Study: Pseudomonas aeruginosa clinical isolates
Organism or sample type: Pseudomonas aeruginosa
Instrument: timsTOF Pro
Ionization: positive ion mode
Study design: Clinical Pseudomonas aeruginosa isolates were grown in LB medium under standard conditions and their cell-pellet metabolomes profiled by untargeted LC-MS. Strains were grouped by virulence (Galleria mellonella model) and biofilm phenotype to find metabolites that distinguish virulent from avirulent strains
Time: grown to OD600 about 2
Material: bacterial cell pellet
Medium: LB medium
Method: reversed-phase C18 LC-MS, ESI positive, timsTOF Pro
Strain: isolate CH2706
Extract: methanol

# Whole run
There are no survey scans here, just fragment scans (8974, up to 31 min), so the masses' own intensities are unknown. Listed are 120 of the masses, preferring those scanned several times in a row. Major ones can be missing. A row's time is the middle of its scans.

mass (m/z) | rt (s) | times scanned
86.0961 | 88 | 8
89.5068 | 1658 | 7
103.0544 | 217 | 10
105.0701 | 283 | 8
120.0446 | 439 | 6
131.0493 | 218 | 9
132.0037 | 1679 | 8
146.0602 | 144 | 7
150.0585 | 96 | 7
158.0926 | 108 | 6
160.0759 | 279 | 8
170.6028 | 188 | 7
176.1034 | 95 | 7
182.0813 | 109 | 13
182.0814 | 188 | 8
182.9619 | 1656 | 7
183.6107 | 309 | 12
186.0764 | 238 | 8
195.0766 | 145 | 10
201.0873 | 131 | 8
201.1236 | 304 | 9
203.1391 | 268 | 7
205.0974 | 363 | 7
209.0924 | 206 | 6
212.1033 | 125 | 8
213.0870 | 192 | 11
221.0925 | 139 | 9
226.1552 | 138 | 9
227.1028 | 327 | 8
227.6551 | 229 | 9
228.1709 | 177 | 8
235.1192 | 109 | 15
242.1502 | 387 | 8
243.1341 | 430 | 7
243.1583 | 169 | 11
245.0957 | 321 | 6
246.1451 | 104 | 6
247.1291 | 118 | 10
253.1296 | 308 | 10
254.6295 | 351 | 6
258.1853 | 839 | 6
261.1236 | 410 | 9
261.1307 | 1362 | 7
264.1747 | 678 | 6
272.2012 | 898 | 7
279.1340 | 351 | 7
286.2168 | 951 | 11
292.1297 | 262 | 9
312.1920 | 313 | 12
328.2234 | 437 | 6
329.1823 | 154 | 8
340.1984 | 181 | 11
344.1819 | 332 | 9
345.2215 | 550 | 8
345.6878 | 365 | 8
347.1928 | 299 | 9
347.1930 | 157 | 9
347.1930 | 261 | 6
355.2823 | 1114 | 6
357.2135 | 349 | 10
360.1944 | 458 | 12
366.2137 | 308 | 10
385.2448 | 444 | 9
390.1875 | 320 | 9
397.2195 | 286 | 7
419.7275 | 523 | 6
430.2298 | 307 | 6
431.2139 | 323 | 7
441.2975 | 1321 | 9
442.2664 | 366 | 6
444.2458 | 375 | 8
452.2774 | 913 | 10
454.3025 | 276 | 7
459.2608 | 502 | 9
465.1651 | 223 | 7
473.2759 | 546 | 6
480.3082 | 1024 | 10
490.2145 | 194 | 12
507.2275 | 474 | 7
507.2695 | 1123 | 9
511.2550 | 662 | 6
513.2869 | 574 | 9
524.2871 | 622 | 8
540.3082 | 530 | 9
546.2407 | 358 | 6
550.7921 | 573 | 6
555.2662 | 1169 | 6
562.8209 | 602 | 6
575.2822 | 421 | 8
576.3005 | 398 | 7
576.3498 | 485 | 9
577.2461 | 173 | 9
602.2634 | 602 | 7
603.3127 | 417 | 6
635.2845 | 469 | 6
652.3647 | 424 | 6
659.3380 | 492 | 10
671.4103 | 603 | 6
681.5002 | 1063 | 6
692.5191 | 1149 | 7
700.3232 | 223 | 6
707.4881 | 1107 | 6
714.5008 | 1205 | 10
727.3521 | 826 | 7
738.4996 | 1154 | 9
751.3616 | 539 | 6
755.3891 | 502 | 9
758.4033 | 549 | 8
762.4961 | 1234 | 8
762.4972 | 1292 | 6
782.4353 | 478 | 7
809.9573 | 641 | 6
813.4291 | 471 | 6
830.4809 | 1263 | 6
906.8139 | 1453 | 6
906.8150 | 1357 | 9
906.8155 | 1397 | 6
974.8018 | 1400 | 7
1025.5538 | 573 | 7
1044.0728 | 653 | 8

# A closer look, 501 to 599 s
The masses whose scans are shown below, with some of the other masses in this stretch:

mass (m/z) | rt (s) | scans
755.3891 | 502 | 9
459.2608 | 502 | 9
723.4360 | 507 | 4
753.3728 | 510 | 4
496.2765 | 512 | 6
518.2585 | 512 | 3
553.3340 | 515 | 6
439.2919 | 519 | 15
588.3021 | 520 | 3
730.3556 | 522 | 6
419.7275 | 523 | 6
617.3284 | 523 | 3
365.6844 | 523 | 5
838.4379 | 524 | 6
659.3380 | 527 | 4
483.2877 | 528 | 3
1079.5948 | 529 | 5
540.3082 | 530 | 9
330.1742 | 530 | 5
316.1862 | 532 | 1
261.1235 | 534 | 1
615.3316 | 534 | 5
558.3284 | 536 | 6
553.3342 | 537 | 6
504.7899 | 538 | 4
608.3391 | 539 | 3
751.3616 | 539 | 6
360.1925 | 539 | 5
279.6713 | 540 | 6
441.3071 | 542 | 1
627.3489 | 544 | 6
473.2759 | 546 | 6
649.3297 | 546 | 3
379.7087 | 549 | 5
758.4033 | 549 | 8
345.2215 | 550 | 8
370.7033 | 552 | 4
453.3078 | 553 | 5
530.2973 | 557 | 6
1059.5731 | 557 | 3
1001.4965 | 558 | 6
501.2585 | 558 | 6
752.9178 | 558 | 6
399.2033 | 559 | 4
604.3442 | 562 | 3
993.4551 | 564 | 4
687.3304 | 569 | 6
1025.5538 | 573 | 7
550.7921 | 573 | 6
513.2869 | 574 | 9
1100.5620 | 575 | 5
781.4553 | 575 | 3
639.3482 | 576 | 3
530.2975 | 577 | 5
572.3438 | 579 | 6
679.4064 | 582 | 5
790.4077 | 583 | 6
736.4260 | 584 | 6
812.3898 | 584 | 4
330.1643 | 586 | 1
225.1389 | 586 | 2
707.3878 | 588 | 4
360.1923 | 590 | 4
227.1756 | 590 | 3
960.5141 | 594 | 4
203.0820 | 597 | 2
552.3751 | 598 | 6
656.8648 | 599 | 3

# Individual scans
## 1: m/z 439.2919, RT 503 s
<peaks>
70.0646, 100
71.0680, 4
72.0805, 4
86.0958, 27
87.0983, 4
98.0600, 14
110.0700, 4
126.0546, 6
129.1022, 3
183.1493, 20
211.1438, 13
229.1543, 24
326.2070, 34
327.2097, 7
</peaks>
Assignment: Ion C22H39N4O5+, likely [M+H]+ of C22H38N4O5; structure open. (p = 0.98).
Possible structures for C22H38N4O5 [M+H]+ (probability): CC(C)CC(N)C(=O)N1CCCC1C(=O)N1CCCC1C(=O)NC(CC(C)C)C(=O)O, p=0.04; CCC(C)C(NC(=O)C1CCCN1C(=O)C1CCCN1C(=O)C(N)CC(C)C)C(=O)O (in silico), p=0.04; CCC(C)C(N)C(=O)N1CCCC1C(=O)N1CCCC1C(=O)NC(C(=O)O)C(C)CC (in silico), p=0.03; CCC(C)C(N)C(=O)N1CCCC1C(=O)N1CCCC1C(=O)NC(CC(C)C)C(=O)O (in silico), p=0.03; not listed, p=0.86
Peaks: 326.2070 C16H28N3O4+; 229.1543 C11H21N2O3+; 211.1438 C11H19N2O2+; 183.1493 C10H19N2O+; 126.0546 C6H8NO2+; 98.0600 C5H8NO+; 86.0958 C5H12N+; 70.0646 C4H8N+

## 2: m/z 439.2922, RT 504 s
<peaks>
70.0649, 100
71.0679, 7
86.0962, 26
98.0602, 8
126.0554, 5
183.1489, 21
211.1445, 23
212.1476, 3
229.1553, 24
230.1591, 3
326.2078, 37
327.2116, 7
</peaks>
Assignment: Ion C22H39N4O5+, likely [M+H]+ of C22H38N4O5; structure open. (p = 0.99).
Possible structures for C22H38N4O5 [M+H]+ (probability): CC(C)CC(N)C(=O)N1CCCC1C(=O)N1CCCC1C(=O)NC(CC(C)C)C(=O)O, p=0.04; CCC(C)C(NC(=O)C1CCCN1C(=O)C1CCCN1C(=O)C(N)CC(C)C)C(=O)O (in silico), p=0.04; CCC(C)C(N)C(=O)N1CCCC1C(=O)N1CCCC1C(=O)NC(C(=O)O)C(C)CC (in silico), p=0.03; CCC(C)C(N)C(=O)N1CCCC1C(=O)N1CCCC1C(=O)NC(CC(C)C)C(=O)O (in silico), p=0.03; not listed, p=0.86
Peaks: 326.2078 C16H28N3O4+; 229.1553 C11H21N2O3+; 211.1445 C11H19N2O2+; 183.1489 C10H19N2O+; 126.0554 C6H8NO2+; 98.0602 C5H8NO+; 86.0962 C5H12N+; 70.0649 C4H8N+

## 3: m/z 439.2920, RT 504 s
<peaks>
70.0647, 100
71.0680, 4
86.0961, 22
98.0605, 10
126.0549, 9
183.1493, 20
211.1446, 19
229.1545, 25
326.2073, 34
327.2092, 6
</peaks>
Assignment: Ion C22H39N4O5+, likely [M+H]+ of C22H38N4O5; structure open. (p = 1.00).
Possible structures for C22H38N4O5 [M+H]+ (probability): CC(C)CC(N)C(=O)N1CCCC1C(=O)N1CCCC1C(=O)NC(CC(C)C)C(=O)O, p=0.04; CCC(C)C(NC(=O)C1CCCN1C(=O)C1CCCN1C(=O)C(N)CC(C)C)C(=O)O (in silico), p=0.04; CCC(C)C(N)C(=O)N1CCCC1C(=O)N1CCCC1C(=O)NC(C(=O)O)C(C)CC (in silico), p=0.03; CCC(C)C(N)C(=O)N1CCCC1C(=O)N1CCCC1C(=O)NC(CC(C)C)C(=O)O (in silico), p=0.03; not listed, p=0.86
Peaks: 326.2073 C16H28N3O4+; 229.1545 C11H21N2O3+; 211.1446 C11H19N2O2+; 183.1493 C10H19N2O+; 126.0549 C6H8NO2+; 98.0605 C5H8NO+; 86.0961 C5H12N+; 70.0647 C4H8N+

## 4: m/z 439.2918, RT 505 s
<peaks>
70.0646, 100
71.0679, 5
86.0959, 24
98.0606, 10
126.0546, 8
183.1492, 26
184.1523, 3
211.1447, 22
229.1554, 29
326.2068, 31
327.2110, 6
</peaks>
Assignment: Ion C22H39N4O5+, likely [M+H]+ of C22H38N4O5; structure open. (p = 1.00).
Possible structures for C22H38N4O5 [M+H]+ (probability): CC(C)CC(N)C(=O)N1CCCC1C(=O)N1CCCC1C(=O)NC(CC(C)C)C(=O)O, p=0.04; CCC(C)C(NC(=O)C1CCCN1C(=O)C1CCCN1C(=O)C(N)CC(C)C)C(=O)O (in silico), p=0.04; CCC(C)C(N)C(=O)N1CCCC1C(=O)N1CCCC1C(=O)NC(C(=O)O)C(C)CC (in silico), p=0.03; CCC(C)C(N)C(=O)N1CCCC1C(=O)N1CCCC1C(=O)NC(CC(C)C)C(=O)O (in silico), p=0.03; not listed, p=0.86
Peaks: 326.2068 C16H28N3O4+; 229.1554 C11H21N2O3+; 211.1447 C11H19N2O2+; 183.1492 C10H19N2O+; 126.0546 C6H8NO2+; 98.0606 C5H8NO+; 86.0959 C5H12N+; 70.0646 C4H8N+

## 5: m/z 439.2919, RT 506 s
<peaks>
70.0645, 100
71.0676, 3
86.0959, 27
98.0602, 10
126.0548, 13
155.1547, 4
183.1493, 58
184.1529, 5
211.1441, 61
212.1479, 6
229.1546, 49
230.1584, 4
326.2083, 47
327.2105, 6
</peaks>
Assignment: Ion C22H39N4O5+, likely [M+H]+ of C22H38N4O5; structure open. (p = 0.99).
Possible structures for C22H38N4O5 [M+H]+ (probability): CC(C)CC(N)C(=O)N1CCCC1C(=O)N1CCCC1C(=O)NC(CC(C)C)C(=O)O, p=0.04; CCC(C)C(NC(=O)C1CCCN1C(=O)C1CCCN1C(=O)C(N)CC(C)C)C(=O)O (in silico), p=0.04; CCC(C)C(N)C(=O)N1CCCC1C(=O)N1CCCC1C(=O)NC(C(=O)O)C(C)CC (in silico), p=0.03; CCC(C)C(N)C(=O)N1CCCC1C(=O)N1CCCC1C(=O)NC(CC(C)C)C(=O)O (in silico), p=0.03; not listed, p=0.86
Peaks: 326.2083 C16H28N3O4+; 229.1546 C11H21N2O3+; 211.1441 C11H19N2O2+; 183.1493 C10H19N2O+; 126.0548 C6H8NO2+; 98.0602 C5H8NO+; 86.0959 C5H12N+; 70.0645 C4H8N+

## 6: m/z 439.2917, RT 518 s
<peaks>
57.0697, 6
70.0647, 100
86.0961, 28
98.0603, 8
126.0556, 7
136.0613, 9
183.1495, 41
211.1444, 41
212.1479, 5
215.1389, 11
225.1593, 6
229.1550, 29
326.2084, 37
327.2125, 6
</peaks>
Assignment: Ion C22H39N4O5+, likely [M+H]+ of C22H38N4O5; structure open. (p = 0.97).
Possible structures for C22H38N4O5 [M+H]+ (probability): CC(C)CC(N)C(=O)N1CCCC1C(=O)N1CCCC1C(=O)NC(CC(C)C)C(=O)O, p=0.04; CCC(C)C(NC(=O)C1CCCN1C(=O)C1CCCN1C(=O)C(N)CC(C)C)C(=O)O (in silico), p=0.04; CCC(C)C(N)C(=O)N1CCCC1C(=O)N1CCCC1C(=O)NC(C(=O)O)C(C)CC (in silico), p=0.03; CCC(C)C(N)C(=O)N1CCCC1C(=O)N1CCCC1C(=O)NC(CC(C)C)C(=O)O (in silico), p=0.03; not listed, p=0.86
Peaks: 326.2084 C16H28N3O4+; 229.1550 C11H21N2O3+; 225.1593 C12H21N2O2+; 215.1389 C10H19N2O3+; 211.1444 C11H19N2O2+; 183.1495 C10H19N2O+; 136.0613 C4H10NO4+; 126.0556 C6H8NO2+; 98.0603 C5H8NO+; 86.0961 C5H12N+; 70.0647 C4H8N+; 57.0697 C4H9+

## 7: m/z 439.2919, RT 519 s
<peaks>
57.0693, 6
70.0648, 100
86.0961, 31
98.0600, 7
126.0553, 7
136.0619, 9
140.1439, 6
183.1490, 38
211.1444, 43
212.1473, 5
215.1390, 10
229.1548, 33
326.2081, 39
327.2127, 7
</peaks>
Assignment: Ion C22H39N4O5+, likely [M+H]+ of C22H38N4O5; structure open. (p = 0.98).
Possible structures for C22H38N4O5 [M+H]+ (probability): CC(C)CC(N)C(=O)N1CCCC1C(=O)N1CCCC1C(=O)NC(CC(C)C)C(=O)O, p=0.04; CCC(C)C(NC(=O)C1CCCN1C(=O)C1CCCN1C(=O)C(N)CC(C)C)C(=O)O (in silico), p=0.04; CCC(C)C(N)C(=O)N1CCCC1C(=O)N1CCCC1C(=O)NC(C(=O)O)C(C)CC (in silico), p=0.03; CCC(C)C(N)C(=O)N1CCCC1C(=O)N1CCCC1C(=O)NC(CC(C)C)C(=O)O (in silico), p=0.03; not listed, p=0.86
Peaks: 326.2081 C16H28N3O4+; 229.1548 C11H21N2O3+; 215.1390 C10H19N2O3+; 211.1444 C11H19N2O2+; 183.1490 C10H19N2O+; 140.1439 C9H18N+; 126.0553 C6H8NO2+; 98.0600 C5H8NO+; 86.0961 C5H12N+; 70.0648 C4H8N+; 57.0693 C4H9+

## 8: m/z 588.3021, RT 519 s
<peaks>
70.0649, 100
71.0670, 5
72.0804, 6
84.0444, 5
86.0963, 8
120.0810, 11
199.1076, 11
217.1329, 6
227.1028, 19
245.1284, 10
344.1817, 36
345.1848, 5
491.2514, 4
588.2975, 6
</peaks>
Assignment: Ion C29H42N5O8+, likely [M+H]+ of C29H41N5O8; structure open. (p = 0.92).
Possible structures for C29H41N5O8 [M+H]+ (probability): CC(C)C(NC(=O)C(CCC(=O)O)NC(=O)C1CCCN1C(=O)C(Cc1ccccc1)NC(=O)C1CCCN1)C(=O)O (in silico), p=0.17; CC(C)C(NC(=O)C(CCC(=O)O)NC(=O)C1CCCN1C(=O)C1CCCN1C(=O)C(N)Cc1ccccc1)C(=O)O (in silico), p=0.05; not listed, p=0.78
Peaks: 588.2975 C29H42N5O8+ precursor; 491.2514 C24H35N4O7+ loss of C5H7NO; 344.1817 C15H26N3O6+; 245.1284 C14H17N2O2+; 227.1028 C10H15N2O4+; 217.1329 C13H17N2O+; 199.1076 C9H15N2O3+; 120.0810 C8H10N+; 86.0963 C5H12N+; 84.0444 C4H6NO+; 72.0804 C4H10N+; 70.0649 C4H8N+

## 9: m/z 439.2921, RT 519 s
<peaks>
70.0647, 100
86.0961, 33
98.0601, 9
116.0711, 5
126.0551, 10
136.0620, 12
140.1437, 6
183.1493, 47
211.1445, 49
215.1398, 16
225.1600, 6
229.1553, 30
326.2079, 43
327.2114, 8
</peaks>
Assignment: Ion C22H39N4O5+, likely [M+H]+ of C22H38N4O5; structure open. (p = 0.97).
Possible structures for C22H38N4O5 [M+H]+ (probability): CC(C)CC(N)C(=O)N1CCCC1C(=O)N1CCCC1C(=O)NC(CC(C)C)C(=O)O, p=0.04; CCC(C)C(NC(=O)C1CCCN1C(=O)C1CCCN1C(=O)C(N)CC(C)C)C(=O)O (in silico), p=0.04; CCC(C)C(N)C(=O)N1CCCC1C(=O)N1CCCC1C(=O)NC(C(=O)O)C(C)CC (in silico), p=0.03; CCC(C)C(N)C(=O)N1CCCC1C(=O)N1CCCC1C(=O)NC(CC(C)C)C(=O)O (in silico), p=0.03; not listed, p=0.86
Peaks: 326.2079 C16H28N3O4+; 229.1553 C11H21N2O3+; 225.1600 C12H21N2O2+; 215.1398 C10H19N2O3+; 211.1445 C11H19N2O2+; 183.1493 C10H19N2O+; 140.1437 C9H18N+; 126.0551 C6H8NO2+; 116.0711 C5H10NO2+; 98.0601 C5H8NO+; 86.0961 C5H12N+; 70.0647 C4H8N+

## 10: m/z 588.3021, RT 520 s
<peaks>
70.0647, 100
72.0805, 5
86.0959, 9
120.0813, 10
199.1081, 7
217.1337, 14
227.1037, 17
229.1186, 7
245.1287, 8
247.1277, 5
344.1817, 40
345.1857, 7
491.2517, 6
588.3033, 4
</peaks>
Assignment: Ion C29H42N5O8+, likely [M+H]+ of C29H41N5O8; structure open. (p = 0.92).
Possible structures for C29H41N5O8 [M+H]+ (probability): CC(C)C(NC(=O)C(CCC(=O)O)NC(=O)C1CCCN1C(=O)C(Cc1ccccc1)NC(=O)C1CCCN1)C(=O)O (in silico), p=0.17; CC(C)C(NC(=O)C(CCC(=O)O)NC(=O)C1CCCN1C(=O)C1CCCN1C(=O)C(N)Cc1ccccc1)C(=O)O (in silico), p=0.05; not listed, p=0.78
Peaks: 588.3033 C29H42N5O8+ precursor; 491.2517 C24H35N4O7+ loss of C5H7NO; 344.1817 C15H26N3O6+; 245.1287 C14H17N2O2+; 229.1186 C10H17N2O4+; 227.1037 C10H15N2O4+; 217.1337 C13H17N2O+; 199.1081 C9H15N2O3+; 120.0813 C8H10N+; 86.0959 C5H12N+; 72.0805 C4H10N+; 70.0647 C4H8N+

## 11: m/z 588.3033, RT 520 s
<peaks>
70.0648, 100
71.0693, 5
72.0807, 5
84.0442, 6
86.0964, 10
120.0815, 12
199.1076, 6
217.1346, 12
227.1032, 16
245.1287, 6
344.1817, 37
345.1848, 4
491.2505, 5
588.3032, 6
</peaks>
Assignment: Ion C29H42N5O8+, likely [M+H]+ of C29H41N5O8; structure open. (p = 0.93).
Possible structures for C29H41N5O8 [M+H]+ (probability): CC(C)C(NC(=O)C(CCC(=O)O)NC(=O)C1CCCN1C(=O)C(Cc1ccccc1)NC(=O)C1CCCN1)C(=O)O (in silico), p=0.17; CC(C)C(NC(=O)C(CCC(=O)O)NC(=O)C1CCCN1C(=O)C1CCCN1C(=O)C(N)Cc1ccccc1)C(=O)O (in silico), p=0.05; not listed, p=0.78
Peaks: 588.3032 C29H42N5O8+ precursor; 491.2505 C24H35N4O7+ loss of C5H7NO; 344.1817 C15H26N3O6+; 245.1287 C14H17N2O2+; 227.1032 C10H15N2O4+; 217.1346 C13H17N2O+; 199.1076 C9H15N2O3+; 120.0815 C8H10N+; 86.0964 C5H12N+; 84.0442 C4H6NO+; 72.0807 C4H10N+; 70.0648 C4H8N+

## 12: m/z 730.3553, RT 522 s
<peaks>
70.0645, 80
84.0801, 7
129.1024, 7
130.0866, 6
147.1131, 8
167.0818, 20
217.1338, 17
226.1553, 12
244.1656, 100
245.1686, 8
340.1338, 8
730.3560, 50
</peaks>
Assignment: Composition C35H52N7O8S+; not identified further. (p = 0.99). Class: Carboxylic acids and derivatives.
Peaks: 730.3560 C35H52N7O8S+ precursor; 244.1656 C11H22N3O3+; 226.1553 C11H20N3O2+; 217.1338 C13H17N2O+; 167.0818 C8H11N2O2+; 147.1131 C6H15N2O2+; 130.0866 C6H12NO2+; 129.1024 C6H13N2O+; 84.0801 C5H10N+; 70.0645 C4H8N+

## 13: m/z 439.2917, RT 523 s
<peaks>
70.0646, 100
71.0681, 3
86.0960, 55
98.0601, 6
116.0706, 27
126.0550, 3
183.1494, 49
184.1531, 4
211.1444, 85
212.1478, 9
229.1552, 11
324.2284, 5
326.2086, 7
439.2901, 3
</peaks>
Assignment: Ion C22H39N4O5+, likely [M+H]+ of C22H38N4O5; structure open. (p = 0.97).
Possible structures for C22H38N4O5 [M+H]+ (probability): CC(C)CC(N)C(=O)N1CCCC1C(=O)N1CCCC1C(=O)NC(CC(C)C)C(=O)O, p=0.04; CCC(C)C(NC(=O)C1CCCN1C(=O)C1CCCN1C(=O)C(N)CC(C)C)C(=O)O (in silico), p=0.04; CCC(C)C(N)C(=O)N1CCCC1C(=O)N1CCCC1C(=O)NC(C(=O)O)C(C)CC (in silico), p=0.03; CCC(C)C(N)C(=O)N1CCCC1C(=O)N1CCCC1C(=O)NC(CC(C)C)C(=O)O (in silico), p=0.03; not listed, p=0.86
Peaks: 439.2901 C22H39N4O5+ precursor; 326.2086 C16H28N3O4+; 324.2284 C17H30N3O3+; 229.1552 C11H21N2O3+; 211.1444 C11H19N2O2+; 183.1494 C10H19N2O+; 116.0706 C5H10NO2+; 98.0601 C5H8NO+; 86.0960 C5H12N+; 70.0646 C4H8N+

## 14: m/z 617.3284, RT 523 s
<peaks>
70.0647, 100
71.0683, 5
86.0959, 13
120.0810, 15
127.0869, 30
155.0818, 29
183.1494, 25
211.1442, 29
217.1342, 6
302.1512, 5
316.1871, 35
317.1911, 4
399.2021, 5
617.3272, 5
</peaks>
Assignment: Ion C30H45N6O8+, likely [M+H]+ of C30H44N6O8; structure open. (p = 0.98).
Possible structures for C30H44N6O8 [M+H]+ (probability): CC(C)CC(NC(=O)C1CCCN1C(=O)C(Cc1ccccc1)NC(=O)C1CCCN1C(=O)CN)C(=O)NC(CO)C(=O)O (in silico), p=0.08; CCC(C)C(NC(=O)C1CCCN1C(=O)C(Cc1ccccc1)NC(=O)C1CCCN1C(=O)CN)C(=O)NC(CO)C(=O)O (in silico), p=0.08; not listed, p=0.84
Peaks: 617.3272 C30H45N6O8+ precursor; 316.1871 C14H26N3O5+; 302.1512 C16H20N3O3+; 217.1342 C13H17N2O+; 211.1442 C11H19N2O2+; 183.1494 C10H19N2O+; 155.0818 C7H11N2O2+; 127.0869 C6H11N2O+; 120.0810 C8H10N+; 86.0959 C5H12N+; 70.0647 C4H8N+

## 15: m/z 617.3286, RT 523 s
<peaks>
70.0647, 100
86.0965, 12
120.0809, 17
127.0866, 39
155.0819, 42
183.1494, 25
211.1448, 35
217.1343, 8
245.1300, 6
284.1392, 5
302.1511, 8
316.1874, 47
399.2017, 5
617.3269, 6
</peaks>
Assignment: Ion C30H45N6O8+, likely [M+H]+ of C30H44N6O8; structure open. (p = 0.98). Class: Polypeptides.
Possible structures for C30H44N6O8 [M+H]+ (probability): CC(C)CC(NC(=O)C1CCCN1C(=O)C(Cc1ccccc1)NC(=O)C1CCCN1C(=O)CN)C(=O)NC(CO)C(=O)O (in silico), p=0.08; CCC(C)C(NC(=O)C1CCCN1C(=O)C(Cc1ccccc1)NC(=O)C1CCCN1C(=O)CN)C(=O)NC(CO)C(=O)O (in silico), p=0.08; not listed, p=0.84
Peaks: 617.3269 C30H45N6O8+ precursor; 316.1874 C14H26N3O5+; 302.1511 C16H20N3O3+; 284.1392 C16H18N3O2+; 217.1343 C13H17N2O+; 211.1448 C11H19N2O2+; 183.1494 C10H19N2O+; 155.0819 C7H11N2O2+; 127.0866 C6H11N2O+; 120.0809 C8H10N+; 86.0965 C5H12N+; 70.0647 C4H8N+

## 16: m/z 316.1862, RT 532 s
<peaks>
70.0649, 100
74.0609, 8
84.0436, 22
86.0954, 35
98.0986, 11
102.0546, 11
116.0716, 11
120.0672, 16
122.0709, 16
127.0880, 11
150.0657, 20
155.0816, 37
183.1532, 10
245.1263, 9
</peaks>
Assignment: Ion C14H26N3O5+, likely [M+H]+ of C14H25N3O5; structure open. (p = 0.94).
Peaks: 155.0816 C7H11N2O2+; 150.0657 C7H8N3O+; 122.0709 C6H8N3+; 116.0716 C5H10NO2+; 102.0546 C4H8NO2+; 84.0436 C4H6NO+; 74.0609 C3H8NO+; 70.0649 C4H8N+

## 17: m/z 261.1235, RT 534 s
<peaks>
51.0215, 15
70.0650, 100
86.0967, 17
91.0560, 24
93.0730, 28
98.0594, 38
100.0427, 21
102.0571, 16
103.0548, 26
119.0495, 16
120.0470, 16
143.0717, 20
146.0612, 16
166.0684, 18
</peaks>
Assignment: Ion C14H17N2O3+, likely [M+H]+ of C14H16N2O3; structure open. (p = 0.94). Class: Carboxylic acids and derivatives.
Peaks: 146.0612 C9H8NO+; 119.0495 C8H7O+; 103.0548 C8H7+; 98.0594 C5H8NO+; 86.0967 C5H12N+; 70.0650 C4H8N+

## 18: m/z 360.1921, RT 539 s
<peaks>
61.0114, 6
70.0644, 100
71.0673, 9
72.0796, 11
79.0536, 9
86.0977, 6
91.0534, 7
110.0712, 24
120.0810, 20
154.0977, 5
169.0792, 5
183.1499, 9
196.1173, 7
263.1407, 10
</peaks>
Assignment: Composition C19H26N3O4+; not identified further. May be an in-source fragment. (p = 0.97).
Peaks: 183.1499 C10H19N2O+; 154.0977 C7H12N3O+; 120.0810 C8H10N+; 110.0712 C5H8N3+; 91.0534 C7H7+; 79.0536 C6H7+; 70.0644 C4H8N+

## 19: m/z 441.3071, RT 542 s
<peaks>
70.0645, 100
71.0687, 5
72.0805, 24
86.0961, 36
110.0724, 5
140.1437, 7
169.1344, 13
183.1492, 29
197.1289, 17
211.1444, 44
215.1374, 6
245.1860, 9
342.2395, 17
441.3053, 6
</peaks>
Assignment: Ion C22H41N4O5+, likely [M+H]+ of C22H40N4O5; structure open. (p = 0.93).
Peaks: 441.3053 C22H41N4O5+ precursor; 342.2395 C17H32N3O4+ loss of C5H9NO; 245.1860 C12H25N2O3+; 211.1444 C11H19N2O2+; 197.1289 C10H17N2O2+; 183.1492 C10H19N2O+; 169.1344 C9H17N2O+; 140.1437 C9H18N+; 86.0961 C5H12N+; 72.0805 C4H10N+; 70.0645 C4H8N+

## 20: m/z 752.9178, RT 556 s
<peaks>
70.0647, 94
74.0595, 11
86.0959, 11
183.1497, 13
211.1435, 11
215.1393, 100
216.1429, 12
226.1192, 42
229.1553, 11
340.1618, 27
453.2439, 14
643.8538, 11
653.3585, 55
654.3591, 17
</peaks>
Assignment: Fragments with one fitting formula: 74.0595 C3H8NO+, 70.0647 C4H8N+.

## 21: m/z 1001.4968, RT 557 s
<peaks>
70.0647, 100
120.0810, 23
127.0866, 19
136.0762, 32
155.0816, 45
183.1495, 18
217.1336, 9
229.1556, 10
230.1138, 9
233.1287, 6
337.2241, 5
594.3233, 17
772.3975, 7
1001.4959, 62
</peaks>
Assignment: Fragments with one fitting formula: 155.0816 C7H11N2O2+, 136.0762 C8H10NO+, 127.0866 C6H11N2O+, 120.0810 C8H10N+, 70.0647 C4H8N+.

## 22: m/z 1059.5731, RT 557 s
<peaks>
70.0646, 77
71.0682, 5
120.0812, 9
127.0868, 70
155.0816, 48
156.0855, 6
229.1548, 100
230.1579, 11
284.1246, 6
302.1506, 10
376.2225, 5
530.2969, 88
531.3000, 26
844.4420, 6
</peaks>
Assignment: Fragments with one fitting formula: 155.0816 C7H11N2O2+, 127.0868 C6H11N2O+, 120.0812 C8H10N+, 70.0646 C4H8N+.

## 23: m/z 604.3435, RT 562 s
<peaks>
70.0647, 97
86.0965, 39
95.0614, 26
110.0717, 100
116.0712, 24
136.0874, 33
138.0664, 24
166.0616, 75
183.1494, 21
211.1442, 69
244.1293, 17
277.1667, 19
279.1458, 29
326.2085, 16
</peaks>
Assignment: Ion C29H46N7O7+, likely [M+H]+ of C29H45N7O7; structure open. (p = 0.94). Class: Polypeptides.
Peaks: 279.1458 C13H19N4O3+; 277.1667 C14H21N4O2+; 244.1293 C10H18N3O4+; 211.1442 C11H19N2O2+; 183.1494 C10H19N2O+; 166.0616 C7H8N3O2+; 138.0664 C6H8N3O+; 136.0874 C7H10N3+; 116.0712 C5H10NO2+; 110.0717 C5H8N3+; 95.0614 C5H7N2+; 86.0965 C5H12N+; 70.0647 C4H8N+

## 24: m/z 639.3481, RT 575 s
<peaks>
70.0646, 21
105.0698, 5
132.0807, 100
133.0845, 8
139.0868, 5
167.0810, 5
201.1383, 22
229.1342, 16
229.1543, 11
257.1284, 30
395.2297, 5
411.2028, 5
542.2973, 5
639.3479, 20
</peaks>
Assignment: Ion C33H47N6O7+, likely [M+H]+ of C33H46N6O7; structure open. (p = 0.94).
Peaks: 639.3479 C33H47N6O7+ precursor; 542.2973 C28H40N5O6+ loss of C5H7NO; 411.2028 C22H27N4O4+; 395.2297 C19H31N4O5+; 257.1284 C15H17N2O2+; 229.1543 C11H21N2O3+; 229.1342 C14H17N2O+; 201.1383 C13H17N2+; 167.0810 C8H11N2O2+; 139.0868 C7H11N2O+; 132.0807 C9H10N+; 105.0698 C8H9+; 70.0646 C4H8N+

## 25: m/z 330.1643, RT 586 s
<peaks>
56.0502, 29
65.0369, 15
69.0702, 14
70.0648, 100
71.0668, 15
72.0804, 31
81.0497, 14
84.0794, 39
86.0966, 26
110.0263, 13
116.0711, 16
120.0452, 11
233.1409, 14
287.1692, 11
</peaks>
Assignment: Fragments with one fitting formula: 116.0711 C5H10NO2+, 86.0966 C5H12N+, 72.0804 C4H10N+, 70.0648 C4H8N+, 69.0702 C5H9+.

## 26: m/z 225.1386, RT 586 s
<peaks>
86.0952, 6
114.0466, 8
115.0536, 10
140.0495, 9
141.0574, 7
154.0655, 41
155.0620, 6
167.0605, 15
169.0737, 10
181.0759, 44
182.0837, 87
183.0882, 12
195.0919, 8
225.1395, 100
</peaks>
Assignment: Ion C15H17N2+, likely [M+H]+ of C15H16N2; structure open. (p = 0.92).
Peaks: 225.1395 C15H17N2+ precursor; 195.0919 C13H11N2+ loss of C2H6; 182.0837 C12H10N2+•; 181.0759 C12H9N2+ loss of C3H8; 167.0605 C11H7N2+ loss of C4H10; 154.0655 C11H8N+ loss of C4H9N; 140.0495 C10H6N+ loss of C5H11N; 115.0536 C9H7+

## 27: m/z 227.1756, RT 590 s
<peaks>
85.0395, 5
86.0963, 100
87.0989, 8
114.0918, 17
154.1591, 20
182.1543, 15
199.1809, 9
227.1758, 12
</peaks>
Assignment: Composition C12H23N2O2+; not identified further. (p = 1.00).
Peaks: 227.1758 C12H23N2O2+ precursor; 199.1809 C11H23N2O+ loss of CO; 182.1543 C11H20NO+ loss of CH3NO; 154.1591 C10H20N+ loss of C2H3NO2; 114.0918 C6H12NO+; 86.0963 C5H12N+; 85.0395 C3H5N2O+

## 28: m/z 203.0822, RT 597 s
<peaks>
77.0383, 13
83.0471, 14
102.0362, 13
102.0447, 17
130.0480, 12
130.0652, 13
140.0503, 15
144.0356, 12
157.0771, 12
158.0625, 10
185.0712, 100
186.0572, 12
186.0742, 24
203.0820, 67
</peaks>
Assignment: Likely Vasicinone, O=c1c2ccccc2nc2n1CCC2O (C11H10N2O2, [M+H]+). (p = 0.71). Class: Diazanaphthalenes.
Possible structures for C11H10N2O2 [M+H]+ (probability): Vasicinone, O=c1c2ccccc2nc2n1CCC2O, p=0.71; not listed, p=0.29
Peaks: 203.0820 C11H11N2O2+ precursor; 185.0712 C11H9N2O+ loss of H2O; 157.0771 C10H9N2+ loss of CH2O2; 140.0503 C10H6N+ loss of CH5NO2; 130.0652 C9H8N+ loss of C2H3NO2; 77.0383 C6H5+ phenyl

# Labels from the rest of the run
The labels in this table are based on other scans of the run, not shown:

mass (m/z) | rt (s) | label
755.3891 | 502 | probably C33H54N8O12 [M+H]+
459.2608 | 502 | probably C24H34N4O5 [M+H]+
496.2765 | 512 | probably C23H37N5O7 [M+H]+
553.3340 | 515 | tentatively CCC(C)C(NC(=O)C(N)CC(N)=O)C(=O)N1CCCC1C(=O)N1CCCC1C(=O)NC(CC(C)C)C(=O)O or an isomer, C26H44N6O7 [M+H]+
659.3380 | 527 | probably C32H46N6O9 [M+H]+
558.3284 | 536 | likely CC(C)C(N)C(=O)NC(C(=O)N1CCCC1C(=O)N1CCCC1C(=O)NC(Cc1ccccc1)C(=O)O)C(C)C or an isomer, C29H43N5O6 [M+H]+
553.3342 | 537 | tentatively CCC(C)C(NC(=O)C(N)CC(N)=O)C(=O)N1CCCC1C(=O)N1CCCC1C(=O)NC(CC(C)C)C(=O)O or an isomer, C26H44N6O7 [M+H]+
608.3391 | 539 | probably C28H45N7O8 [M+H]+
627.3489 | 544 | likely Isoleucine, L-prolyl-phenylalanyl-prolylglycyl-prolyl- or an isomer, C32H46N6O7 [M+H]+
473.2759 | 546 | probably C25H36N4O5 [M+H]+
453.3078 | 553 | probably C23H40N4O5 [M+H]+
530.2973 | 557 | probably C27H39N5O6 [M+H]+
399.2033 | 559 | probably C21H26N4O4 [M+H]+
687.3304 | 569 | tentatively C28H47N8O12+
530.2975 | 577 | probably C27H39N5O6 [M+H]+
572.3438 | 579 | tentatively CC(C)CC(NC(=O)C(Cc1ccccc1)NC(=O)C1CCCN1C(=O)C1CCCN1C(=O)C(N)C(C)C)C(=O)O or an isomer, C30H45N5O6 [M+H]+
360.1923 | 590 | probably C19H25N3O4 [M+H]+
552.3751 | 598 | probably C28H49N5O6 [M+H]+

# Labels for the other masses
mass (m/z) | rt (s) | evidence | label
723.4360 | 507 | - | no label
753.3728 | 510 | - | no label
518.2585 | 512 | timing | probably [M+Na]+ of the molecule that gives 496.2765 (C23H37N5O7)
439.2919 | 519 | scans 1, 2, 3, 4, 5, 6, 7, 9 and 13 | probably C22H38N4O5 [M+H]+
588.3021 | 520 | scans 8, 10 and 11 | probably C29H41N5O8 [M+H]+
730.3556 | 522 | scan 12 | C35H52N7O8S+
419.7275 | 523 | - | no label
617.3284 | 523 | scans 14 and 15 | probably C30H44N6O8 [M+H]+
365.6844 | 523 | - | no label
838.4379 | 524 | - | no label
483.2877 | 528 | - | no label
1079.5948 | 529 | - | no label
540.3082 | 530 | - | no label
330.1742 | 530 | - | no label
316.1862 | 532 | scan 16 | probably C14H25N3O5 [M+H]+
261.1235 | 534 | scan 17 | probably C14H16N2O3 [M+H]+
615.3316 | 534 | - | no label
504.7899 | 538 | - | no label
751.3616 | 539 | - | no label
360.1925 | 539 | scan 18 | C19H26N3O4+
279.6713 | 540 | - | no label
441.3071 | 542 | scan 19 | probably C22H40N4O5 [M+H]+
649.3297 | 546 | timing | probably [M+Na]+ of the molecule that gives 627.3489 (C32H46N6O7)
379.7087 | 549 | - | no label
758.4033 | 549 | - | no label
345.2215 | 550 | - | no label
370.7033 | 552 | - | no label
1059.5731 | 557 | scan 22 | no label
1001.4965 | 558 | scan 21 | no label
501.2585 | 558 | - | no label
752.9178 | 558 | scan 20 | no label
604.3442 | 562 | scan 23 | probably C29H45N7O7 [M+H]+
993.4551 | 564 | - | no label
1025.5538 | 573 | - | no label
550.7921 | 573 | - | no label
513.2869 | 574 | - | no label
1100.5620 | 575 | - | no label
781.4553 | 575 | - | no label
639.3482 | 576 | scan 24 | probably C33H46N6O7 [M+H]+
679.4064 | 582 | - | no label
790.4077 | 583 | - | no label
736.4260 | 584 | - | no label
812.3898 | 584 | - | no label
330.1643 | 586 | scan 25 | no label
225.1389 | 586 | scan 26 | probably C15H16N2 [M+H]+
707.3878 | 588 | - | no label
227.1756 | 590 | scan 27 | C12H23N2O2+
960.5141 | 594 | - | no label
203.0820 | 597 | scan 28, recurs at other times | likely Vasicinone, C11H10N2O2 [M+H]+ (perhaps background, or a peak's tail)
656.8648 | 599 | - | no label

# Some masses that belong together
- At 512 s, 2 masses probably come from one molecule, C23H37N5O7: 496.2765 [M+H]+ and 518.2585 [M+Na]+.
- At 544 s, 2 masses probably come from one molecule, likely Isoleucine, L-prolyl-phenylalanyl-prolylglycyl-prolyl- or an isomer (C32H46N6O7): 627.3489 [M+H]+ and 649.3297 [M+Na]+.